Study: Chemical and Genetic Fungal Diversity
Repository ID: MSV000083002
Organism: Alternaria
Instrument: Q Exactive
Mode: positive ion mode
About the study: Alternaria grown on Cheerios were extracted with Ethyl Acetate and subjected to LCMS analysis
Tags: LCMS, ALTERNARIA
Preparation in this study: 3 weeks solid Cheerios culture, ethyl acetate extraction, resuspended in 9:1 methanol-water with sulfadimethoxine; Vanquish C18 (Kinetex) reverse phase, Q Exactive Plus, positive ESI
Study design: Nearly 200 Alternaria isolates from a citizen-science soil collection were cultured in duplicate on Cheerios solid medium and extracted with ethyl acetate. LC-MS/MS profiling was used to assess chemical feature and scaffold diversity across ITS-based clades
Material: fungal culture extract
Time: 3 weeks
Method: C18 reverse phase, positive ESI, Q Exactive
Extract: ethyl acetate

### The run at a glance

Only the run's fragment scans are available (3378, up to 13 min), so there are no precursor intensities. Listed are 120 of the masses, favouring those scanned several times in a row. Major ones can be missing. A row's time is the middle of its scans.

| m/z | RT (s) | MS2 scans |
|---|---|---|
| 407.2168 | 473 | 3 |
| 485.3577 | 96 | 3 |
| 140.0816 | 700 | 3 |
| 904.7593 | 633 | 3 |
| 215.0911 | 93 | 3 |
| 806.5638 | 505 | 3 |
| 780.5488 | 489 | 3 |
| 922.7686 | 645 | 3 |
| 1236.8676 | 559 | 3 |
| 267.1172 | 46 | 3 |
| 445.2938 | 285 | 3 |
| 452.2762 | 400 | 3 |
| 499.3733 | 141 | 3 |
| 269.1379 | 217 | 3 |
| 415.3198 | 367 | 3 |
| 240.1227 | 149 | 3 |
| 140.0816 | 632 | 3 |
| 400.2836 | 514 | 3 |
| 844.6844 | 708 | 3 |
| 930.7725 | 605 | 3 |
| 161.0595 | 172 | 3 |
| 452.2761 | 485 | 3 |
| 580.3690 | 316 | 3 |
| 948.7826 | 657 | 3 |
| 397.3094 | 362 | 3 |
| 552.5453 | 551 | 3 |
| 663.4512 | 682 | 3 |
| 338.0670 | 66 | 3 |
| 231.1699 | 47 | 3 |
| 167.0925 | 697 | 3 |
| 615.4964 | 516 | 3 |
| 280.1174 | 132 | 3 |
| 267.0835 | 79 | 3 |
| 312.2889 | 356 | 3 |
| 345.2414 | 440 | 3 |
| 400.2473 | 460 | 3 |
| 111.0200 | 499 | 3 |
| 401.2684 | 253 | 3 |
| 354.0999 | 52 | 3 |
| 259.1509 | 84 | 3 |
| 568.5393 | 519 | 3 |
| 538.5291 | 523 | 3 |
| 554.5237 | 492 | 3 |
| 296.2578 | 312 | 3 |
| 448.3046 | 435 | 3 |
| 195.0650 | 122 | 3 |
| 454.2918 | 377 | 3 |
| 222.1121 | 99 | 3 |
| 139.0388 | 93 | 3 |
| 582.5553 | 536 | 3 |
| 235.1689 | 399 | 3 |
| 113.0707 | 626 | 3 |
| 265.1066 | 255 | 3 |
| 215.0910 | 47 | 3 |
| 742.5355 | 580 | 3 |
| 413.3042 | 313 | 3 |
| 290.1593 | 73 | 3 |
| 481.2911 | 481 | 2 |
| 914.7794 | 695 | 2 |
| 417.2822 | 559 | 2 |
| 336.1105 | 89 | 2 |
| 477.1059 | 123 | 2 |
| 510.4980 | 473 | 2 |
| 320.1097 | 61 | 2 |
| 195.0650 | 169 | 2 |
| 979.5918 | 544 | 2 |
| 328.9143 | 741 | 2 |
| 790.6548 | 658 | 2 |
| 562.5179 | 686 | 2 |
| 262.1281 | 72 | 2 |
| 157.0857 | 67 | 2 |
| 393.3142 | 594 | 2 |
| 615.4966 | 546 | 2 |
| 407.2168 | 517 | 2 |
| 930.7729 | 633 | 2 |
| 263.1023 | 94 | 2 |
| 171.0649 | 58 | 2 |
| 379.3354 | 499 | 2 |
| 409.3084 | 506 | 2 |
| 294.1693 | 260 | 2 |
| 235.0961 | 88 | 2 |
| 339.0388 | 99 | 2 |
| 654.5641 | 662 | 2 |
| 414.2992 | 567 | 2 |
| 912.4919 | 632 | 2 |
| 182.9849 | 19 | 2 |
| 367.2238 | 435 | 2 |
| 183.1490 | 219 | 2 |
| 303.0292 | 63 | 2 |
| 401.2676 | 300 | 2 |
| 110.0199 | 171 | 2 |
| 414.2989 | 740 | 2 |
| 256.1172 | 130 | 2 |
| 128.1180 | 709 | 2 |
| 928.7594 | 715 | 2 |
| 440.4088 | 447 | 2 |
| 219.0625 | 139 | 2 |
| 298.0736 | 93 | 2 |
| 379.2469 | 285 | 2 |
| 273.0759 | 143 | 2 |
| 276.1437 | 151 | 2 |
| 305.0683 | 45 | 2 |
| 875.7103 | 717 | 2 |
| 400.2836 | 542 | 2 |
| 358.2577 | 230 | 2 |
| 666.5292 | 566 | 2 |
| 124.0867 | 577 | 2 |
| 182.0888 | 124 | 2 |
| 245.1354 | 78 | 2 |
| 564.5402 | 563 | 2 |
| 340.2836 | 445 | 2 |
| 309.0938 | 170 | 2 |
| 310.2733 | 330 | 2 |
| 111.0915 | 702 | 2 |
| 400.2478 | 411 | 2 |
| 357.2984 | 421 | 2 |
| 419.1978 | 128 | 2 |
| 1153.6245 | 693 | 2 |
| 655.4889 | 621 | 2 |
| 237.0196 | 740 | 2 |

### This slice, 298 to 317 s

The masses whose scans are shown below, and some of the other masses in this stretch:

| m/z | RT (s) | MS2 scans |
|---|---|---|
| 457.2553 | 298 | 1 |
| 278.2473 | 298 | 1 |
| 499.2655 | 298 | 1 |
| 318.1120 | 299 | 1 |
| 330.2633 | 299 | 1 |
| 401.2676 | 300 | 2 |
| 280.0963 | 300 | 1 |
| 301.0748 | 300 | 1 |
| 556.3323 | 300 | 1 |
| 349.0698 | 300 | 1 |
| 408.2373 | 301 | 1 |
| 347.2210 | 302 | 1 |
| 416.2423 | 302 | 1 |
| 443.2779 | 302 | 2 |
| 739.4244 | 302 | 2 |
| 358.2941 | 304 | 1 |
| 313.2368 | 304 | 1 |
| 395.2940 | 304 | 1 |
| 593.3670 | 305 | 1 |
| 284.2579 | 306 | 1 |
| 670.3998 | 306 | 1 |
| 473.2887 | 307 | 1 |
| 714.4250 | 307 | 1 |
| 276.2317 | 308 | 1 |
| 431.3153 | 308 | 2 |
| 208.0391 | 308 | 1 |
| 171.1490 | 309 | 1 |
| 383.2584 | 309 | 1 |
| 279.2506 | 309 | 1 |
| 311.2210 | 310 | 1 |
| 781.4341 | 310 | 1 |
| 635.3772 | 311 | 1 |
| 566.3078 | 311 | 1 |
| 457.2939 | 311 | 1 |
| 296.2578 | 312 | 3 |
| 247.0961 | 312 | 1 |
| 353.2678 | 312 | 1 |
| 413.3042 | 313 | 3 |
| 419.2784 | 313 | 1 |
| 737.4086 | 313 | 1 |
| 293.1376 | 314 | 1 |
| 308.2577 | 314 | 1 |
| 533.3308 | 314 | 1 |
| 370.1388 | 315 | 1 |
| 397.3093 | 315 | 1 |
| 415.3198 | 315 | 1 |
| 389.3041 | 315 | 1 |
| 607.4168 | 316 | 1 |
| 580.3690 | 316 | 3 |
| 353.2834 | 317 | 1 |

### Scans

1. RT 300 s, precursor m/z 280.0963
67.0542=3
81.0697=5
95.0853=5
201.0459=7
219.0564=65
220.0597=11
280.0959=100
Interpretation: Ion formula probably C18H16OP+. The selected precursor is its M+1 isotope peak.

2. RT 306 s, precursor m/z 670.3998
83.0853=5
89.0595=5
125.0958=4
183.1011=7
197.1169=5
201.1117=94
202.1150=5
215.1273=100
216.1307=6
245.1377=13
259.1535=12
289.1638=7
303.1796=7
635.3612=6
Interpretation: Likely formula C31H56O14 ([M+NH4]+, ion C31H60NO14+). Likely class: Carboxylic acids and derivatives.
Peak formulas, by exact mass:
635.3612 C31H55O13+
303.1796 C15H27O6+
289.1638 C14H25O6+
259.1535 C13H23O5+
245.1377 C12H21O5+
215.1273 C11H19O4+
201.1117 C10H17O4+
197.1169 C11H17O3+
183.1011 C10H15O3+
125.0958 C8H13O+
89.0595 C4H9O2+
83.0853 C6H11+
Candidates for C31H56O14 [M+NH4]+, with the chance of each:
0.19 O=C(O)CCCCCCCC(=O)OCCOCCOCCOCCOCCOCCOCCOC(=O)CCCCCCC(=O)O (in silico)
0.81 something else

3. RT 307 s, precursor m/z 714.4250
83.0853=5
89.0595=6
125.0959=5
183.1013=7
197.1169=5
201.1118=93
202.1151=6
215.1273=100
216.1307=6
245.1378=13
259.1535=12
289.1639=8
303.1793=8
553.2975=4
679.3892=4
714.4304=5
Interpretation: Likely formula C33H60O15 ([M+NH4]+, ion C33H64NO15+). Likely class: Carboxylic acids and derivatives.
Peak formulas, by exact mass:
714.4304 C33H64NO15+ (precursor)
679.3892 C33H59O14+
303.1793 C15H27O6+
289.1639 C14H25O6+
259.1535 C13H23O5+
245.1378 C12H21O5+
215.1273 C11H19O4+
201.1118 C10H17O4+
197.1169 C11H17O3+
183.1013 C10H15O3+
125.0959 C8H13O+
89.0595 C4H9O2+
83.0853 C6H11+
Candidates for C33H60O15 [M+NH4]+, with the chance of each:
0.17 O=C(O)CCCCCCCC(=O)OCCOCCOCCOCCOCCOCCOCCOCCOC(=O)CCCCCCC(=O)O (in silico)
0.83 something else

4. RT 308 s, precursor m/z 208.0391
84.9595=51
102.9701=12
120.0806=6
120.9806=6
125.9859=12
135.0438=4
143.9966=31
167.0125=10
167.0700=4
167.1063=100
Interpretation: Probably not a sample metabolite as such: calcium adduct ion, CaC7H10N3O2+.

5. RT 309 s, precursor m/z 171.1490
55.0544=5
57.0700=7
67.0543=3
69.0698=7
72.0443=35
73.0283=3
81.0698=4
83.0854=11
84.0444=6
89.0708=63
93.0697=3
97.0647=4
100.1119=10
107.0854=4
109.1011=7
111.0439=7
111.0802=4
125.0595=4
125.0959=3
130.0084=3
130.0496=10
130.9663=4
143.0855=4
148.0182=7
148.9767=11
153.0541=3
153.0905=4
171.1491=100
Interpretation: Likely formula C9H18N2O ([M+H]+, ion C9H19N2O+).
Peak formulas, by exact mass:
171.1491 C9H19N2O+ (precursor)
125.0959 C8H13O+
111.0802 C7H11O+
109.1011 C8H13+
107.0854 C8H11+
100.1119 C6H14N+
97.0647 C6H9O+
93.0697 C7H9+
89.0708 C3H9N2O+
84.0444 C4H6NO+
83.0854 C6H11+
81.0698 C6H9+
72.0443 C3H6NO+
69.0698 C5H9+
67.0543 C5H7+
57.0700 C4H9+
55.0544 C4H7+

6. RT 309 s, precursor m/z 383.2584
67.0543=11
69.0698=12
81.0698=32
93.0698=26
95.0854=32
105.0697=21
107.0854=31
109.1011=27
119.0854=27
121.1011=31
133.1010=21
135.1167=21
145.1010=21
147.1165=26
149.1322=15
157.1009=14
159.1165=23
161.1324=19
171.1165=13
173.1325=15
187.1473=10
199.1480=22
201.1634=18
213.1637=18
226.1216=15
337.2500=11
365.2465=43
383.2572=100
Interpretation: Ion formula probably C25H35O3+.
Peak formulas, by exact mass:
383.2572 C25H35O3+ (precursor)
365.2465 C25H33O2+
213.1637 C16H21+
201.1634 C15H21+
199.1480 C15H19+
187.1473 C14H19+
173.1325 C13H17+
171.1165 C13H15+
161.1324 C12H17+
159.1165 C12H15+
157.1009 C12H13+
149.1322 C11H17+
147.1165 C11H15+
145.1010 C11H13+
135.1167 C10H15+
133.1010 C10H13+
119.0854 C9H11+
109.1011 C8H13+
107.0854 C8H11+
105.0697 C8H9+
95.0854 C7H11+
93.0698 C7H9+
81.0698 C6H9+
69.0698 C5H9+
67.0543 C5H7+

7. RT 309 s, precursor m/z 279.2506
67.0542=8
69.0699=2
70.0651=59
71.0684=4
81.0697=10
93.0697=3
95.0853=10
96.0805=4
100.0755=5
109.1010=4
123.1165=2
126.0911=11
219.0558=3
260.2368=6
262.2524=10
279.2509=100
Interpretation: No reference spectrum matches. Formula: undetermined. By mass alone: 70.0651 C4H8N+, 67.0542 C5H7+.

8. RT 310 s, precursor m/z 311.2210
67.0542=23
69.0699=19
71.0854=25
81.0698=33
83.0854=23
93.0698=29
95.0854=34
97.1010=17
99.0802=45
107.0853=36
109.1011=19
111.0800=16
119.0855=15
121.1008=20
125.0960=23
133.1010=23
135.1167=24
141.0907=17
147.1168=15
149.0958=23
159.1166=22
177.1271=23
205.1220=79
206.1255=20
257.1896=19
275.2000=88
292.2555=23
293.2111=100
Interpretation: Ion formula C18H31O4+; adduct and structure open. Likely class: Fatty Acyls.
Peak formulas, by exact mass:
293.2111 C18H29O3+
275.2000 C18H27O2+
257.1896 C18H25O+
177.1271 C12H17O+
159.1166 C12H15+
149.0958 C10H13O+
147.1168 C11H15+
141.0907 C8H13O2+
135.1167 C10H15+
133.1010 C10H13+
125.0960 C8H13O+
119.0855 C9H11+
111.0800 C7H11O+
109.1011 C8H13+
107.0853 C8H11+
99.0802 C6H11O+
97.1010 C7H13+
95.0854 C7H11+
93.0698 C7H9+
83.0854 C6H11+
81.0698 C6H9+
71.0854 C5H11+
69.0699 C5H9+
67.0542 C5H7+

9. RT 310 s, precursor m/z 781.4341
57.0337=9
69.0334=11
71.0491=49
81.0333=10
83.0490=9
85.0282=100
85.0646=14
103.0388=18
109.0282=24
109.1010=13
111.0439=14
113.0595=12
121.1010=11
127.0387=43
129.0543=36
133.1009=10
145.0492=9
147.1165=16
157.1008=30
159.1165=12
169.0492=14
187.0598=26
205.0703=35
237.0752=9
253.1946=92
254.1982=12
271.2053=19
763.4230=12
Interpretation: Likely formula C41H64O14 ([M+H]+, ion C41H65O14+). Likely class: Steroids and steroid derivatives.
Peak formulas, by exact mass:
763.4230 C41H63O13+
271.2053 C19H27O+
253.1946 C19H25+
237.0752 C12H13O5+
205.0703 C8H13O6+
187.0598 C8H11O5+
169.0492 C8H9O4+
159.1165 C12H15+
157.1008 C12H13+
147.1165 C11H15+
145.0492 C6H9O4+
133.1009 C10H13+
129.0543 C6H9O3+
127.0387 C6H7O3+
113.0595 C6H9O2+
111.0439 C6H7O2+
109.1010 C8H13+
109.0282 C6H5O2+
103.0388 C4H7O3+
85.0646 C5H9O+
85.0282 C4H5O2+
83.0490 C5H7O+
81.0333 C5H5O+
71.0491 C4H7O+
69.0334 C4H5O+
57.0337 C3H5O+

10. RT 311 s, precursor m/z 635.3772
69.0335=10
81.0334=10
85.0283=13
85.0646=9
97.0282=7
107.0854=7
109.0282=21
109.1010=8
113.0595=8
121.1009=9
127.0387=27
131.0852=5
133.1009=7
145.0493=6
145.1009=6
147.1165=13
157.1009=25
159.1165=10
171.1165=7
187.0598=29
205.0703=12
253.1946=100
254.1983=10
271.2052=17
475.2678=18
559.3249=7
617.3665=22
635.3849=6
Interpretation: Likely formula C35H54O10 ([M+H]+, ion C35H55O10+). Likely class: Steroids and steroid derivatives.
Peak formulas, by exact mass:
635.3849 C35H55O10+ (precursor)
617.3665 C35H53O9+
559.3249 C32H47O8+
475.2678 C27H39O7+
271.2052 C19H27O+
253.1946 C19H25+
205.0703 C8H13O6+
187.0598 C8H11O5+
171.1165 C13H15+
159.1165 C12H15+
157.1009 C12H13+
147.1165 C11H15+
145.1009 C11H13+
145.0493 C6H9O4+
133.1009 C10H13+
131.0852 C10H11+
127.0387 C6H7O3+
113.0595 C6H9O2+
109.1010 C8H13+
109.0282 C6H5O2+
107.0854 C8H11+
97.0282 C5H5O2+
85.0646 C5H9O+
85.0283 C4H5O2+
81.0334 C5H5O+
69.0335 C4H5O+

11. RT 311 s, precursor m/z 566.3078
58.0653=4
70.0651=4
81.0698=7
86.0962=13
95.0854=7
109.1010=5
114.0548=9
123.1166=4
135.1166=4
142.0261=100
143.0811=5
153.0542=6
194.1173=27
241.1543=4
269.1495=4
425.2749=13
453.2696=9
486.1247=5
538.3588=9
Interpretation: Likely formula C26H48NO10P ([M+H]+, ion C26H49NO10P+).
Peak formulas, by exact mass:
194.1173 C11H16NO2+
153.0542 C8H9O3+
142.0261 C2H9NO4P+
135.1166 C10H15+
123.1166 C9H15+
114.0548 C5H8NO2+
109.1010 C8H13+
95.0854 C7H11+
86.0962 C5H12N+
81.0698 C6H9+
70.0651 C4H8N+
58.0653 C3H8N+

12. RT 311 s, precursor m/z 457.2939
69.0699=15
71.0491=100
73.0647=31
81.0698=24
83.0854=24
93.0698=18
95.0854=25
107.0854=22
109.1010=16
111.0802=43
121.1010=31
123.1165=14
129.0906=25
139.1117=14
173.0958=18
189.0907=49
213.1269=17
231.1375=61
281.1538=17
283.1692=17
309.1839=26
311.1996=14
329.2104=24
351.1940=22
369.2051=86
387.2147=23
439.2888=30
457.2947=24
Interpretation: Ion formula C28H41O5+; adduct and structure open.
Peak formulas, by exact mass:
457.2947 C28H41O5+ (precursor)
387.2147 C23H31O5+
369.2051 C23H29O4+
329.2104 C21H29O3+
311.1996 C21H27O2+
309.1839 C21H25O2+
283.1692 C19H23O2+
281.1538 C19H21O2+
231.1375 C15H19O2+
213.1269 C15H17O+
189.0907 C12H13O2+
173.0958 C12H13O+
139.1117 C9H15O+
129.0906 C7H13O2+
123.1165 C9H15+
111.0802 C7H11O+
109.1010 C8H13+
107.0854 C8H11+
95.0854 C7H11+
93.0698 C7H9+
83.0854 C6H11+
81.0698 C6H9+
73.0647 C4H9O+
71.0491 C4H7O+
69.0699 C5H9+

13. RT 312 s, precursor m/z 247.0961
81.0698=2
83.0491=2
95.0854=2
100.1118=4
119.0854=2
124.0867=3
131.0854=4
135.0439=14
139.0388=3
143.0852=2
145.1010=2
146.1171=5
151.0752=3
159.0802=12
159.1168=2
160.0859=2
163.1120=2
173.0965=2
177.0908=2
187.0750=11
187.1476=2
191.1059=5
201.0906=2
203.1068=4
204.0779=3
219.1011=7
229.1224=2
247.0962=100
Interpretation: Ion formula C14H15O4+; adduct and structure open.
Peak formulas, by exact mass:
247.0962 C14H15O4+ (precursor)
219.1011 C13H15O3+
204.0779 C12H12O3+•
203.1068 C13H15O2+
201.0906 C13H13O2+
191.1059 C12H15O2+
187.0750 C12H11O2+
177.0908 C11H13O2+
173.0965 C12H13O+
163.1120 C11H15O+
159.1168 C12H15+
159.0802 C11H11O+
151.0752 C9H11O2+
145.1010 C11H13+
143.0852 C11H11+
139.0388 C7H7O3+
135.0439 C8H7O2+
131.0854 C10H11+
119.0854 C9H11+
95.0854 C7H11+
83.0491 C5H7O+
81.0698 C6H9+

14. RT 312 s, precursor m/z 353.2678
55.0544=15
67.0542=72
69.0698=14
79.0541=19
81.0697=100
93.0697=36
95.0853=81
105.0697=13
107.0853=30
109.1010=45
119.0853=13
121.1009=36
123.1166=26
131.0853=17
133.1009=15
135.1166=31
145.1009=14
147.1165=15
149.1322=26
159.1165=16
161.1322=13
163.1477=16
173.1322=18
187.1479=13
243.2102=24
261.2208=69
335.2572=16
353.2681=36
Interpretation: Ion formula C21H37O4+; adduct and structure open. Likely class: Fatty Acyls.
Peak formulas, by exact mass:
353.2681 C21H37O4+ (precursor)
335.2572 C21H35O3+
261.2208 C18H29O+
243.2102 C18H27+
187.1479 C14H19+
173.1322 C13H17+
163.1477 C12H19+
161.1322 C12H17+
159.1165 C12H15+
149.1322 C11H17+
147.1165 C11H15+
145.1009 C11H13+
135.1166 C10H15+
133.1009 C10H13+
131.0853 C10H11+
123.1166 C9H15+
119.0853 C9H11+
109.1010 C8H13+
107.0853 C8H11+
105.0697 C8H9+
95.0853 C7H11+
93.0697 C7H9+
81.0697 C6H9+
79.0541 C6H7+
69.0698 C5H9+
67.0542 C5H7+
55.0544 C4H7+

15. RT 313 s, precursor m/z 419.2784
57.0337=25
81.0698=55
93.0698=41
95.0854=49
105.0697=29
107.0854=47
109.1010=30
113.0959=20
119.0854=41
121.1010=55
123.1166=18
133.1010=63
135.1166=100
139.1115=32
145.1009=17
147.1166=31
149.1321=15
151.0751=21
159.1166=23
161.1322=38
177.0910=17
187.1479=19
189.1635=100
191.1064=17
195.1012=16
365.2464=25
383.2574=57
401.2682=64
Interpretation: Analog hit: terpestacin | CC1=CCC2(C)C(=O)C(O)=C(C(C)CO)C2CC=C(C)C(O)CCC(C)=CCC1 | [M+H-H2O]+ | delta +34.0055 | +H2O2. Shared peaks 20, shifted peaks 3. That gives C25H39O5+. The scaffold is a hypothesis.
Peak formulas, by exact mass:
401.2682 C25H37O4+
383.2574 C25H35O3+
191.1064 C12H15O2+
189.1635 C14H21+
187.1479 C14H19+
161.1322 C12H17+
159.1166 C12H15+
151.0751 C9H11O2+
149.1321 C11H17+
147.1166 C11H15+
145.1009 C11H13+
135.1166 C10H15+
133.1010 C10H13+
123.1166 C9H15+
119.0854 C9H11+
109.1010 C8H13+
107.0854 C8H11+
105.0697 C8H9+
95.0854 C7H11+
93.0698 C7H9+
81.0698 C6H9+

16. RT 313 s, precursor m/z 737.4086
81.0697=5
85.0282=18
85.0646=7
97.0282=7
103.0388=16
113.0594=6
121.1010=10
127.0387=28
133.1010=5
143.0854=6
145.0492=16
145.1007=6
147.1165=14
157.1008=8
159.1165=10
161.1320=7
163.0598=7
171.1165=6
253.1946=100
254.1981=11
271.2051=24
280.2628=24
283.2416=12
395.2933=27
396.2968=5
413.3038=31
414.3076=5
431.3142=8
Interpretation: Ion formula C39H61O13+; adduct and structure open. Likely class: Steroids and steroid derivatives.
Peak formulas, by exact mass:
431.3142 C27H43O4+
413.3038 C27H41O3+
395.2933 C27H39O2+
283.2416 C21H31+
271.2051 C19H27O+
253.1946 C19H25+
171.1165 C13H15+
163.0598 C6H11O5+
161.1320 C12H17+
159.1165 C12H15+
157.1008 C12H13+
147.1165 C11H15+
145.1007 C11H13+
145.0492 C6H9O4+
143.0854 C11H11+
133.1010 C10H13+
127.0387 C6H7O3+
113.0594 C6H9O2+
103.0388 C4H7O3+
97.0282 C5H5O2+
85.0646 C5H9O+
85.0282 C4H5O2+
81.0697 C6H9+

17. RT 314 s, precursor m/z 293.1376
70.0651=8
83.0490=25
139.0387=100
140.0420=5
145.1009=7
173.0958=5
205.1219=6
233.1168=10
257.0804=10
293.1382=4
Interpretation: Likely formula C16H20O5 ([M+H]+, ion C16H21O5+).
Peak formulas, by exact mass:
293.1382 C16H21O5+ (precursor)
233.1168 C14H17O3+
205.1219 C13H17O2+
173.0958 C12H13O+
145.1009 C11H13+
139.0387 C7H7O3+
83.0490 C5H7O+

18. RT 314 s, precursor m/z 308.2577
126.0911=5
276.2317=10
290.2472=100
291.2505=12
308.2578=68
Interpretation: Likely formula C19H33NO2 ([M+H]+, ion C19H34NO2+).
Peak formulas, by exact mass:
308.2578 C19H34NO2+ (precursor)
290.2472 C19H32NO+
276.2317 C18H30NO+
126.0911 C7H12NO+
Candidates for C19H33NO2 [M+H]+, with the chance of each:
0.12 Pumiliotoxin A, CCC(O)C(C)=CCC(C)C=C1CN2CCCC2C(C)(O)C1
0.04 CCC=C(C)C(O)CC(C)C=C1CN2CCCC2C(C)(O)C1
0.84 something else

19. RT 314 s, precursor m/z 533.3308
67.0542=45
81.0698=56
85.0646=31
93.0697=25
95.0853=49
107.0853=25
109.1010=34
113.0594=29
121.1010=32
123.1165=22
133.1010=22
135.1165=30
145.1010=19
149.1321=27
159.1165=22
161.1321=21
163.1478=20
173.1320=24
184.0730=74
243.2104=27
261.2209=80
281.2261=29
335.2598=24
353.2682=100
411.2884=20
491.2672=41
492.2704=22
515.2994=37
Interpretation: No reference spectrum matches. Formula: undetermined. Precursor loses C6H12O6 to 353.2682. By mass alone: 173.1320 C13H17+, 163.1478 C12H19+, 161.1321 C12H17+, 159.1165 C12H15+, 149.1321 C11H17+, 145.1010 C11H13+, 135.1165 C10H15+, 133.1010 C10H13+, 123.1165 C9H15+, 113.0594 C6H9O2+, 109.1010 C8H13+, 107.0853 C8H11+, 95.0853 C7H11+, 93.0697 C7H9+, 85.0646 C5H9O+, 81.0698 C6H9+, 67.0542 C5H7+.

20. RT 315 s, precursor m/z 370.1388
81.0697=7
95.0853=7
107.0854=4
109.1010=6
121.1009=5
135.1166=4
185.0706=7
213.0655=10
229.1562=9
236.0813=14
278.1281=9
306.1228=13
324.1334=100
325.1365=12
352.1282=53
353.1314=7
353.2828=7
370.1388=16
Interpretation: Likely formula C19H19N3O5 ([M+H]+, ion C19H20N3O5+).
Peak formulas, by exact mass:
370.1388 C19H20N3O5+ (precursor)
352.1282 C19H18N3O4+
324.1334 C18H18N3O3+
306.1228 C18H16N3O2+
278.1281 C17H16N3O+
236.0813 C14H10N3O+
213.0655 C12H9N2O2+
185.0706 C11H9N2O+
135.1166 C10H15+
109.1010 C8H13+
107.0854 C8H11+
95.0853 C7H11+
81.0697 C6H9+

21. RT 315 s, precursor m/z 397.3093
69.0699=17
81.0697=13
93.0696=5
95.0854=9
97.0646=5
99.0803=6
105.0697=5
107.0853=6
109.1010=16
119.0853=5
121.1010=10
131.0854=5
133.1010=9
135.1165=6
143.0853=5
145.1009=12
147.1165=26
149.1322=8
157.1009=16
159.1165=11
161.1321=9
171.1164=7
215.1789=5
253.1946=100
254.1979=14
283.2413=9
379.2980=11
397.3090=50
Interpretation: Ion formula C27H41O2+; adduct and structure open.
Peak formulas, by exact mass:
397.3090 C27H41O2+ (precursor)
379.2980 C27H39O+
283.2413 C21H31+
253.1946 C19H25+
215.1789 C16H23+
171.1164 C13H15+
161.1321 C12H17+
159.1165 C12H15+
157.1009 C12H13+
149.1322 C11H17+
147.1165 C11H15+
145.1009 C11H13+
143.0853 C11H11+
135.1165 C10H15+
133.1010 C10H13+
131.0854 C10H11+
119.0853 C9H11+
109.1010 C8H13+
107.0853 C8H11+
105.0697 C8H9+
99.0803 C6H11O+
97.0646 C6H9O+
95.0854 C7H11+
93.0696 C7H9+
81.0697 C6H9+
69.0699 C5H9+

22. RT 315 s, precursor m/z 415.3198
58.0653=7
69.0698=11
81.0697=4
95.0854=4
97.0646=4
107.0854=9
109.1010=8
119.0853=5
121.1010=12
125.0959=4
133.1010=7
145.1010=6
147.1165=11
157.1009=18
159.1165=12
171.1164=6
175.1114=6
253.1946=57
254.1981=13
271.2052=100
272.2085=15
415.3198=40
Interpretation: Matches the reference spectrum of diosgenin. Formula C27H42O3, ion [M+H]+, structure CC1CCC2(OC1)OC1CC3C4CC=C5CC(O)CCC5(C)C4CCC3(C)C1C2C. Class: Prenol lipids.
Peak formulas, by exact mass:
415.3198 C27H43O3+ (precursor)
271.2052 C19H27O+
253.1946 C19H25+
175.1114 C12H15O+
171.1164 C13H15+
159.1165 C12H15+
157.1009 C12H13+
147.1165 C11H15+
145.1010 C11H13+
133.1010 C10H13+
119.0853 C9H11+
109.1010 C8H13+
107.0854 C8H11+
95.0854 C7H11+
81.0697 C6H9+

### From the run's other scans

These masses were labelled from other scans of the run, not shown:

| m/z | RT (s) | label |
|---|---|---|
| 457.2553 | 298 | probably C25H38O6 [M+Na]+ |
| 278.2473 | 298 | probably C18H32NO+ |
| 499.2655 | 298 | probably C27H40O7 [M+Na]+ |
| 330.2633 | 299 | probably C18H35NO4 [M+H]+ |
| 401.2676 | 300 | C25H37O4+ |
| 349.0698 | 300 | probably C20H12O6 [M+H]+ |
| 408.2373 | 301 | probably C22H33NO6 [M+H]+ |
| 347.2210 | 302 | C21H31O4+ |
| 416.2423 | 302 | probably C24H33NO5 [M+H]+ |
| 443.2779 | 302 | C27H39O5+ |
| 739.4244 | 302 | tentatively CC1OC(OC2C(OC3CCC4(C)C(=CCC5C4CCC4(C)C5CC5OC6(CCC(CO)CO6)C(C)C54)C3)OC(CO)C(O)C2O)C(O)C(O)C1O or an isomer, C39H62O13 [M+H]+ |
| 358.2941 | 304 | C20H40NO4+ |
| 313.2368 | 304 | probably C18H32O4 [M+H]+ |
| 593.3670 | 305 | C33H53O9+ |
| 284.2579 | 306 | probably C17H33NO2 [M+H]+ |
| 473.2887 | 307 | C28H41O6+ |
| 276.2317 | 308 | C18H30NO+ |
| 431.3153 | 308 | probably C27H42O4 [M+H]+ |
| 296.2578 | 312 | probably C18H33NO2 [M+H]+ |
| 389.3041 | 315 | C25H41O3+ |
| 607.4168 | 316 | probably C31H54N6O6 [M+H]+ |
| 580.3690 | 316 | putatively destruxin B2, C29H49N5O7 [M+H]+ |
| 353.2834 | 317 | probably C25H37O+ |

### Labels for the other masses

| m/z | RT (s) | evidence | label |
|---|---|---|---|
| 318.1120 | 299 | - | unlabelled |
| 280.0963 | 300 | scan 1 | perhaps an isotope peak of C18H16OP+ |
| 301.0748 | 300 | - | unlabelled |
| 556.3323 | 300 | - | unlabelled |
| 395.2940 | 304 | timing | probably [M+H-2H2O]+ of the molecule that gives 431.3153 (C27H42O4) |
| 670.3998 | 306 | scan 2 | probably C31H56O14 [M+NH4]+ |
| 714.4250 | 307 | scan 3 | probably C33H60O15 [M+NH4]+ |
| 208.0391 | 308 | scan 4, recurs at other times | probably a calcium adduct ion (perhaps background, or a peak's tail) |
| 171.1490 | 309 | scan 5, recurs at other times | probably C9H18N2O [M+H]+ (perhaps background, or a peak's tail) |
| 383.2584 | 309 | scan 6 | tentatively C25H35O3+ |
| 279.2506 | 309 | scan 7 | unlabelled |
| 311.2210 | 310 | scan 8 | C18H31O4+ |
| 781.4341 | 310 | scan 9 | probably C41H64O14 [M+H]+ |
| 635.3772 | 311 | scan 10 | probably C35H54O10 [M+H]+ |
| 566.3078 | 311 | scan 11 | probably C26H48NO10P [M+H]+ |
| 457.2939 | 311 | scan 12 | C28H41O5+ |
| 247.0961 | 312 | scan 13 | C14H15O4+ |
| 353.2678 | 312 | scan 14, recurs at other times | C21H37O4+ (perhaps background, or a peak's tail) |
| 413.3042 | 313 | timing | probably [M+H-H2O]+ of the molecule that gives 431.3153 (C27H42O4) |
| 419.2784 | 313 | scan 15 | C25H39O5+ |
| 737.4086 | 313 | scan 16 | C39H61O13+ |
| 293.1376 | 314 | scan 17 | probably C16H20O5 [M+H]+ |
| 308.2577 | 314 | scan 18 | probably C19H33NO2 [M+H]+ |
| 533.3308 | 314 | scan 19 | unlabelled |
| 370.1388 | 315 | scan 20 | probably C19H19N3O5 [M+H]+ |
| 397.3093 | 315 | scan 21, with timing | probably [M+H-H2O]+ of the molecule that gives 415.3198 (putatively diosgenin) |
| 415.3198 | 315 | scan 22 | putatively diosgenin, C27H42O3 [M+H]+ |

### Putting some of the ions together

- At 308 s, 3 masses probably come from one molecule, C27H42O4: 431.3153 [M+H]+, 413.3042 [M+H-H2O]+ and 395.2940 [M+H-2H2O]+.
- At 315 s, 2 masses probably come from one molecule, putatively diosgenin (C27H42O3): 415.3198 [M+H]+ and 397.3093 [M+H-H2O]+.